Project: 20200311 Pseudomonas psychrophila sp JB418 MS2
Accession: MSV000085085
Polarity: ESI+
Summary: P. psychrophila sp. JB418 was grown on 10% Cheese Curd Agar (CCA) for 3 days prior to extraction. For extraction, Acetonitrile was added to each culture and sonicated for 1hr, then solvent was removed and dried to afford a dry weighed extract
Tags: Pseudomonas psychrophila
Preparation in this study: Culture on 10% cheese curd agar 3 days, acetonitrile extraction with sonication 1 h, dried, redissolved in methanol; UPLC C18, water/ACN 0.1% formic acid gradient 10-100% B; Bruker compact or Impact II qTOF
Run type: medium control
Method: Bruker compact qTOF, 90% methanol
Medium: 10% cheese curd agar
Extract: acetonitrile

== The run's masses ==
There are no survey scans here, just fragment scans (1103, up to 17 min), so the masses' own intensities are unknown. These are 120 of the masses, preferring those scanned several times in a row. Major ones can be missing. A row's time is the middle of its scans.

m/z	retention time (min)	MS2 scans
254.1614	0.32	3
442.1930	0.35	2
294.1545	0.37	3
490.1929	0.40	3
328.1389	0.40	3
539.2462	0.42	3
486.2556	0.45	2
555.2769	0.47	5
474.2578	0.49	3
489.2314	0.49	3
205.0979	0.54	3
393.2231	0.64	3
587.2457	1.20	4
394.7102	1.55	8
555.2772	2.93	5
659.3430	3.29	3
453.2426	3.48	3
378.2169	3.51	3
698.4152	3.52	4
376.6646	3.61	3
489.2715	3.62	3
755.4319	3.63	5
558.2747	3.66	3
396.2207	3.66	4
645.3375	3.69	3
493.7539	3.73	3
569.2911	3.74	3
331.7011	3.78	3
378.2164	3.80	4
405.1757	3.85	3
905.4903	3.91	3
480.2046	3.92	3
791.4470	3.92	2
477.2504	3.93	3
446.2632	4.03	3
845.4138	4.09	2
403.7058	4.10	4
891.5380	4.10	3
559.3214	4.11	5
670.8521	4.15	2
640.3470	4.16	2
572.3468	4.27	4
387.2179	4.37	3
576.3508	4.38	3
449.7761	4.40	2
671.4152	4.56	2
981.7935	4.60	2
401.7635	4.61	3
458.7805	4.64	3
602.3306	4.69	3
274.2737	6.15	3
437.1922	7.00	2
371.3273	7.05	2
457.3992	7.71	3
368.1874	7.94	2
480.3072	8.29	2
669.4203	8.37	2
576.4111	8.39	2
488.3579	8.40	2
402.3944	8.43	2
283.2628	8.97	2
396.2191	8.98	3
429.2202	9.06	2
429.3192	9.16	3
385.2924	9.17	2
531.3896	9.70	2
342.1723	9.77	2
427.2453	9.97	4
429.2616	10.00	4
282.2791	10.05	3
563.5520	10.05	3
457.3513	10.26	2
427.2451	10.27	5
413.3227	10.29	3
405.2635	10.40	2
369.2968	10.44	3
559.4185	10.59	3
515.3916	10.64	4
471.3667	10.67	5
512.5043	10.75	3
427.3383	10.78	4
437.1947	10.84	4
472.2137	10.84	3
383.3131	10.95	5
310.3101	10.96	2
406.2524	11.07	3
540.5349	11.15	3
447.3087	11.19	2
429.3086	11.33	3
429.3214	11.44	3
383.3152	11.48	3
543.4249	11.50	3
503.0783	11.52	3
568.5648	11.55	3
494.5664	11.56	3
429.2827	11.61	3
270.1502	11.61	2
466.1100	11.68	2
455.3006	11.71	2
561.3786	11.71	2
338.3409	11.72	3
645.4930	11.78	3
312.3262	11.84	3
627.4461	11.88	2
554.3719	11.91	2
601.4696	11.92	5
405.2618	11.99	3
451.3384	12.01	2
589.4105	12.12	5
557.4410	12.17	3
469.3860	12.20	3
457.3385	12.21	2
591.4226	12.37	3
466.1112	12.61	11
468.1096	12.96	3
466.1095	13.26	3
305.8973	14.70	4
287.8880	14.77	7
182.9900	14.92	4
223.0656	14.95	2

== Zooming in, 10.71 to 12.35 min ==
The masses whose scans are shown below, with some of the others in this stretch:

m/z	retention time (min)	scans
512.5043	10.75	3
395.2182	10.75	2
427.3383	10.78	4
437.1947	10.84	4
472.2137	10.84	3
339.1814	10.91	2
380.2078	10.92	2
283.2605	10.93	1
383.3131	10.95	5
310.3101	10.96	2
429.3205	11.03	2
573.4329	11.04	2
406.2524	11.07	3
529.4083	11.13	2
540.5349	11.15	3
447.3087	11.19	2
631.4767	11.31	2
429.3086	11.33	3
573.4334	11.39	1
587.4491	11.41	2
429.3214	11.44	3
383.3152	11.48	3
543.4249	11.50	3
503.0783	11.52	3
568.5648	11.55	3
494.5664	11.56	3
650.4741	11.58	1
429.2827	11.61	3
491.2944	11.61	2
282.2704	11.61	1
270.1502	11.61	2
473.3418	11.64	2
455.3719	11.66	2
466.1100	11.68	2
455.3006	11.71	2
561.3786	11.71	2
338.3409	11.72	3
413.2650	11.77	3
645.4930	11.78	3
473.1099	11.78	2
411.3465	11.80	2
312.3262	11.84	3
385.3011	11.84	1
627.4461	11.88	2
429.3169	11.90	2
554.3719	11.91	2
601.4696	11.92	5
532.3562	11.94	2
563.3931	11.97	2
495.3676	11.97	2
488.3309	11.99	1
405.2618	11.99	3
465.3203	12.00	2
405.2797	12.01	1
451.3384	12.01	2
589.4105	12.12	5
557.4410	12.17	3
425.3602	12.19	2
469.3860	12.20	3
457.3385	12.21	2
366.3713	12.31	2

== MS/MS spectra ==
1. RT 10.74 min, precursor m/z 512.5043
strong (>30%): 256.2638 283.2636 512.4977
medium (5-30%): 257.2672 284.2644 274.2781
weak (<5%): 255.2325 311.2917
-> Composition C32H66NO3+; not identified further. This scan alone may not settle the call. (p = 0.92).
Peaks:
  512.4977 = C32H66NO3+ (precursor)
  283.2636 = C18H35O2+
  256.2638 = C16H34NO+

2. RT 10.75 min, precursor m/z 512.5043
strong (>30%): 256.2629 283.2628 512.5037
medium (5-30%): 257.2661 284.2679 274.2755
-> Composition C32H66NO3+; not identified further. (p = 0.99).
Peaks:
  512.5037 = C32H66NO3+ (precursor)
  283.2628 = C18H35O2+
  274.2755 = C16H36NO2+
  256.2629 = C16H34NO+

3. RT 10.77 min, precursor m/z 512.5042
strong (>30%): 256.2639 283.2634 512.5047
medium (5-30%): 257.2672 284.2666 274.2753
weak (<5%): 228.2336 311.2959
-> Composition C32H66NO3+; not identified further. (p = 0.99).
Peaks:
  512.5047 = C32H66NO3+ (precursor)
  283.2634 = C18H35O2+
  274.2753 = C16H36NO2+
  256.2639 = C16H34NO+

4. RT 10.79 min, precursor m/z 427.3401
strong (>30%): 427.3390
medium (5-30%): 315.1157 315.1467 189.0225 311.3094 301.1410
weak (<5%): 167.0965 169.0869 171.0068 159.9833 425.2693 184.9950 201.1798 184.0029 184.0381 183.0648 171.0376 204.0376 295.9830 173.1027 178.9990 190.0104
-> Low-mass fragments fit 173.1027 C6H13N4O2+. No confident formula. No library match.

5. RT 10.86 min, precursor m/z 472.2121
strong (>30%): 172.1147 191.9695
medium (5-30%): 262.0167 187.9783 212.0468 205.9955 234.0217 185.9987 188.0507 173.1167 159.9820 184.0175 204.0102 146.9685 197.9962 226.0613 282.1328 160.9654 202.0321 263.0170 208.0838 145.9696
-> Tentative formulas, best first: C21H34N3O7S+ 0.09. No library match.

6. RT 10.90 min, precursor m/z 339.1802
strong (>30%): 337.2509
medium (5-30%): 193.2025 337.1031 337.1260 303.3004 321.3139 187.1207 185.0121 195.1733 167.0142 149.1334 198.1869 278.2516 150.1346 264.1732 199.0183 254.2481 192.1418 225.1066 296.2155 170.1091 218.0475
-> Low-mass fragments fit 149.1334 C11H17+. No confident formula. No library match.

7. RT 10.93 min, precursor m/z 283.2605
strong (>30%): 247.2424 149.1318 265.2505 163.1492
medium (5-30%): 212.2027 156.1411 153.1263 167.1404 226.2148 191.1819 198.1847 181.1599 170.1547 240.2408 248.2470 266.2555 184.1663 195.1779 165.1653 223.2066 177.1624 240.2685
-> Precursor loses H2O to 265.2505. No confident formula. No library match.

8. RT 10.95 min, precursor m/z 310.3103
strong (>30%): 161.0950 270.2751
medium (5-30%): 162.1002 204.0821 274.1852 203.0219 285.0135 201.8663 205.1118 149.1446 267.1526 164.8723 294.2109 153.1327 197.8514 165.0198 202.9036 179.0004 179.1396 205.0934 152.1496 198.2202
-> Ion formula probably C20H40NO+. Much of the strong signal is not assigned to this ion.

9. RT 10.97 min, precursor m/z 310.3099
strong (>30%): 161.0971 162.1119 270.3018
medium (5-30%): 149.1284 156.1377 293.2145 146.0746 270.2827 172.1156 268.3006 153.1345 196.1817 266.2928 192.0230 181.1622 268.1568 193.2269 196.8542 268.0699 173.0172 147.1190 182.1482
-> Ion formula probably C20H40NO+. Much of the strong signal is not assigned to this ion.

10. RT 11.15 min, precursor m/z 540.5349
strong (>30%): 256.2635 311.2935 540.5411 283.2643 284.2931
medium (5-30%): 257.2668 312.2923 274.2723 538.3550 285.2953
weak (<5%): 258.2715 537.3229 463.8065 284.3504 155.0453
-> Tentative formulas, best first: C34H70NO3+ 0.81. The first would be C34H69NO3 as [M+H]+. Under C34H70NO3+: fragments: 311.2935 C20H39O2+, 284.2931 C18H38NO+, 283.2643 C18H35O2+, 274.2723 C16H36NO2+, 256.2635 C16H34NO+. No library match.

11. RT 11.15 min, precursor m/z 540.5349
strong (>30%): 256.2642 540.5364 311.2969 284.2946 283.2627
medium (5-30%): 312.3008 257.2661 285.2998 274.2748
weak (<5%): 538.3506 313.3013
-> Composition C34H70NO3+; not identified further. This scan alone may not settle the call. (p = 0.97).
Peaks:
  540.5364 = C34H70NO3+ (precursor)
  284.2946 = C18H38NO+
  283.2627 = C18H35O2+
  274.2748 = C16H36NO2+
  256.2642 = C16H34NO+

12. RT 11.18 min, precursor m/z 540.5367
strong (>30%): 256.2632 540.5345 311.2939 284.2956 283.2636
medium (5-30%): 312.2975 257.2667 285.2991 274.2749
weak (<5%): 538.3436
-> Composition C34H70NO3+; not identified further. (p = 0.99).
Peaks:
  540.5345 = C34H70NO3+ (precursor)
  311.2939 = C20H39O2+
  284.2956 = C18H38NO+
  283.2636 = C18H35O2+
  274.2749 = C16H36NO2+
  256.2632 = C16H34NO+

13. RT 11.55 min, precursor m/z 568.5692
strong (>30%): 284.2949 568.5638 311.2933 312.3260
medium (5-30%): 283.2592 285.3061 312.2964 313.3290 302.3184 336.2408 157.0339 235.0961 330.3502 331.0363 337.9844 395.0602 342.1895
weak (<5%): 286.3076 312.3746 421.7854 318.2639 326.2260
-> Ion formula probably C36H74NO3+. (p = 0.66).
Peaks:
  568.5638 = C36H74NO3+ (precursor)
  312.3260 = C20H42NO+
  311.2933 = C20H39O2+
  284.2949 = C18H38NO+

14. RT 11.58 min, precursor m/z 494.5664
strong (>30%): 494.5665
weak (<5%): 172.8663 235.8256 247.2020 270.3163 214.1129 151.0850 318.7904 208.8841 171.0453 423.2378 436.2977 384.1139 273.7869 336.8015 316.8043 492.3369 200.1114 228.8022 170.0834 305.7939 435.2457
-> Ion formula probably C34H72N+.

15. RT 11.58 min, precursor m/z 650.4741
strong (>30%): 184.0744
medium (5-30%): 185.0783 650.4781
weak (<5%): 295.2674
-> [M+H]+ of PC 26:0, C34H68NO8P (rule-based lipid annotation).

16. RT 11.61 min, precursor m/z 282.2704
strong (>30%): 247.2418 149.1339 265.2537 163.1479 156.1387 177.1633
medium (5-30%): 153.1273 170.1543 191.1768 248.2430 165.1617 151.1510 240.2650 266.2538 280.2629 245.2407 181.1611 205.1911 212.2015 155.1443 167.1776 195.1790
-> No confident formula. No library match.

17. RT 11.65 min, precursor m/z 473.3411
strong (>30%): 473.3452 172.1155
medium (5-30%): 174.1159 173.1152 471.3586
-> Tentative formulas, best first: C25H49N2O4S+ 0.11. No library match.

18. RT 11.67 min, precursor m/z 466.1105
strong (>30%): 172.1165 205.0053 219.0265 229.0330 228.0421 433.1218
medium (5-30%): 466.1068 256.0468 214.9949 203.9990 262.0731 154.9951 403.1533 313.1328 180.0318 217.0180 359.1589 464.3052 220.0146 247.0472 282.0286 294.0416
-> Tentative formulas, best first: C20H24N3O6S2+ 0.18. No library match.

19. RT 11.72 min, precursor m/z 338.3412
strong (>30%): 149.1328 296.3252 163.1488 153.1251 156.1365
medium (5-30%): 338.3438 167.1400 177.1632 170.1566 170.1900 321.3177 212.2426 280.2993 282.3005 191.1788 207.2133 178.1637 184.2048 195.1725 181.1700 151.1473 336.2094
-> Ion formula probably C22H44NO+.

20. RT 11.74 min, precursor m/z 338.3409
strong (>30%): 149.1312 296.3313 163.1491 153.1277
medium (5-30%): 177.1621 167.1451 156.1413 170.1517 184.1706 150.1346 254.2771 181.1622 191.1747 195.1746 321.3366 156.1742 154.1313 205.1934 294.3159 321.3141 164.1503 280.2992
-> Composition C22H44NO+; not identified further. This scan alone may not settle the call.

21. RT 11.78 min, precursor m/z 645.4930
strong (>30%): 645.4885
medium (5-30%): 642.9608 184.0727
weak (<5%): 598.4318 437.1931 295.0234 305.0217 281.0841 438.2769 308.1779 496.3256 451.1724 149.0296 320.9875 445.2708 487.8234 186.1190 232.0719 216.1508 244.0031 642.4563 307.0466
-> Fragments are those of a sphingomyelin. Mass fits SM 30:2;O2, C35H69N2O6P, as [M+H]+. Sum composition; the individual chains are not resolved.
Peaks:
  645.4885 = C35H70N2O6P+ (precursor)
  598.4318 = C34H63O6P+•
  445.2708 = C23H42O6P+
  232.0719 = C9H15NO4P+
  184.0727 = C5H15NO4P+

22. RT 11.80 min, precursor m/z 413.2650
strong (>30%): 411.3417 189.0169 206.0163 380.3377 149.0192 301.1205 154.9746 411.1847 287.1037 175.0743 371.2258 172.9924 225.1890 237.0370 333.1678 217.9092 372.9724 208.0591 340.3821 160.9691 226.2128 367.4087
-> Ion formula probably C24H38NaO4+. This scan alone may not settle the call.

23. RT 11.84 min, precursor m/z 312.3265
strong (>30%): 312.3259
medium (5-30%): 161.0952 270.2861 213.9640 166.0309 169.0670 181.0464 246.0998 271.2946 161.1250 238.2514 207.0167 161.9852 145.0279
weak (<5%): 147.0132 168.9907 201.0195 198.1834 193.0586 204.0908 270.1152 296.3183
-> Ion formula probably C20H42NO+.

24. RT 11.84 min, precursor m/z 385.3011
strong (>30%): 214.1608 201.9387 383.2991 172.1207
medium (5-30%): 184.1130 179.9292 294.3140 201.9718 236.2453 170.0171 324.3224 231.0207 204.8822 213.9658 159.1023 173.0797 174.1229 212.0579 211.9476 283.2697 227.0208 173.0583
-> Low-mass fragments fit 174.1229 C7H16N3O2+, 159.1023 C8H15O3+. No confident formula. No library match.

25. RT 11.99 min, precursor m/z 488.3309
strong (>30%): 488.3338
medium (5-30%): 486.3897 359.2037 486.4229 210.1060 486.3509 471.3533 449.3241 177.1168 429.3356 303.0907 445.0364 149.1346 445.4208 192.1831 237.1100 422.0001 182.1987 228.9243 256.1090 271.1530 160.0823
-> No confident formula. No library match.

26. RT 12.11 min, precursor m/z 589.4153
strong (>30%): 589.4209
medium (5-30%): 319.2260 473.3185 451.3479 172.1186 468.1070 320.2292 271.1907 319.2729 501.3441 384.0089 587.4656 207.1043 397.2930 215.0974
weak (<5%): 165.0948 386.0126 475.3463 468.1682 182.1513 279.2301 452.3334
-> Low-mass fragments fit 172.1186 C6H14N5O+. No confident formula. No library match.

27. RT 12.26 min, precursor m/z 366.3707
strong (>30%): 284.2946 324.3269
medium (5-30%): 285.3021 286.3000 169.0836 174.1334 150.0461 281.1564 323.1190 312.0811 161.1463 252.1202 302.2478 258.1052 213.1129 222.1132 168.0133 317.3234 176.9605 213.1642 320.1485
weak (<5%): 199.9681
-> Tentative formulas, best first: C24H48NO+ 0.19. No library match.

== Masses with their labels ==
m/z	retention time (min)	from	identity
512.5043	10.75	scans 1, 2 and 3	probably C32H66NO3+
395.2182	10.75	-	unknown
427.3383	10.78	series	likely a PEG-type polymer or detergent, in a series 44.026 Da apart in neutral mass
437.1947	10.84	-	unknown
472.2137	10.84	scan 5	unknown
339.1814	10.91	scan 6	unknown
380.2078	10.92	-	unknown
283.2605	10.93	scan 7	unknown
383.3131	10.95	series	likely a PEG-type polymer or detergent, in a series 44.026 Da apart in neutral mass
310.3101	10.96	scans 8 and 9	tentatively C20H40NO+ (the spectrum may be mixed)
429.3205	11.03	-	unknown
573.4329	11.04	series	likely a PEG-type polymer or detergent, in a series 44.026 Da apart in neutral mass
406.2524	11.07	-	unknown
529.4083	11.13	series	likely a PEG-type polymer or detergent, in a series 44.026 Da apart in neutral mass
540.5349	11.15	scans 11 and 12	probably C34H70NO3+
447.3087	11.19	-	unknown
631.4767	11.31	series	likely a PEG-type polymer or detergent, in a series 44.026 Da apart in neutral mass
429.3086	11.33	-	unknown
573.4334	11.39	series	likely a PEG-type polymer or detergent, in a series 44.026 Da apart in neutral mass
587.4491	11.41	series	likely a PEG-type polymer or detergent, in a series 44.026 Da apart in neutral mass
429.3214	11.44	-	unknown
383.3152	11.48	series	likely a PEG-type polymer or detergent, in a series 44.026 Da apart in neutral mass
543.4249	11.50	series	likely a PEG-type polymer or detergent, in a series 44.026 Da apart in neutral mass
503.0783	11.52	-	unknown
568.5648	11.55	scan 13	tentatively C36H74NO3+
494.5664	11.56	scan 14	tentatively C34H72N+
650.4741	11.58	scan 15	PC 26:0, C34H68NO8P [M+H]+
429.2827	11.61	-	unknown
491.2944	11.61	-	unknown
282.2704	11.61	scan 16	unknown
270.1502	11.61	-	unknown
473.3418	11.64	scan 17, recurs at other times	unknown (perhaps background, or a peak's tail)
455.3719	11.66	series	likely a PEG-type polymer or detergent, in a series 44.026 Da apart in neutral mass
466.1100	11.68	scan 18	unknown
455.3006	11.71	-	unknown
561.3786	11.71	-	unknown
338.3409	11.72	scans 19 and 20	tentatively C22H44NO+
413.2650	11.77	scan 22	tentatively C24H38NaO4+
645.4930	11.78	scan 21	SM 30:2;O2, C35H69N2O6P [M+H]+
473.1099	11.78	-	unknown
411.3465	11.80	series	likely a PEG-type polymer or detergent, in a series 44.026 Da apart in neutral mass
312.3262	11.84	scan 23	tentatively C20H42NO+
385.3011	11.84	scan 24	unknown
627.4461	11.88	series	likely a PEG-type polymer or detergent, in a series 44.026 Da apart in neutral mass
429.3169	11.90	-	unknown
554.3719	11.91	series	likely a PEG-type polymer or detergent, in a series 44.026 Da apart in neutral mass
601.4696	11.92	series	likely a PEG-type polymer or detergent, in a series 44.026 Da apart in neutral mass
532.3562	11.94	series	likely a PEG-type polymer or detergent, in a series 44.026 Da apart in neutral mass
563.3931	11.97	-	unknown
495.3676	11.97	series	likely a PEG-type polymer or detergent, in a series 44.026 Da apart in neutral mass
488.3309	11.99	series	likely a PEG-type polymer or detergent, in a series 44.026 Da apart in neutral mass
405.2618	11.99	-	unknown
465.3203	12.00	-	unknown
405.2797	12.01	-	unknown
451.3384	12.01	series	likely a PEG-type polymer or detergent, in a series 44.026 Da apart in neutral mass
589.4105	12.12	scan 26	unknown
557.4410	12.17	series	likely a PEG-type polymer or detergent, in a series 44.026 Da apart in neutral mass
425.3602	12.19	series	likely a PEG-type polymer or detergent, in a series 44.026 Da apart in neutral mass
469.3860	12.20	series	likely a PEG-type polymer or detergent, in a series 44.026 Da apart in neutral mass
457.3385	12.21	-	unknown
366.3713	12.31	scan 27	unknown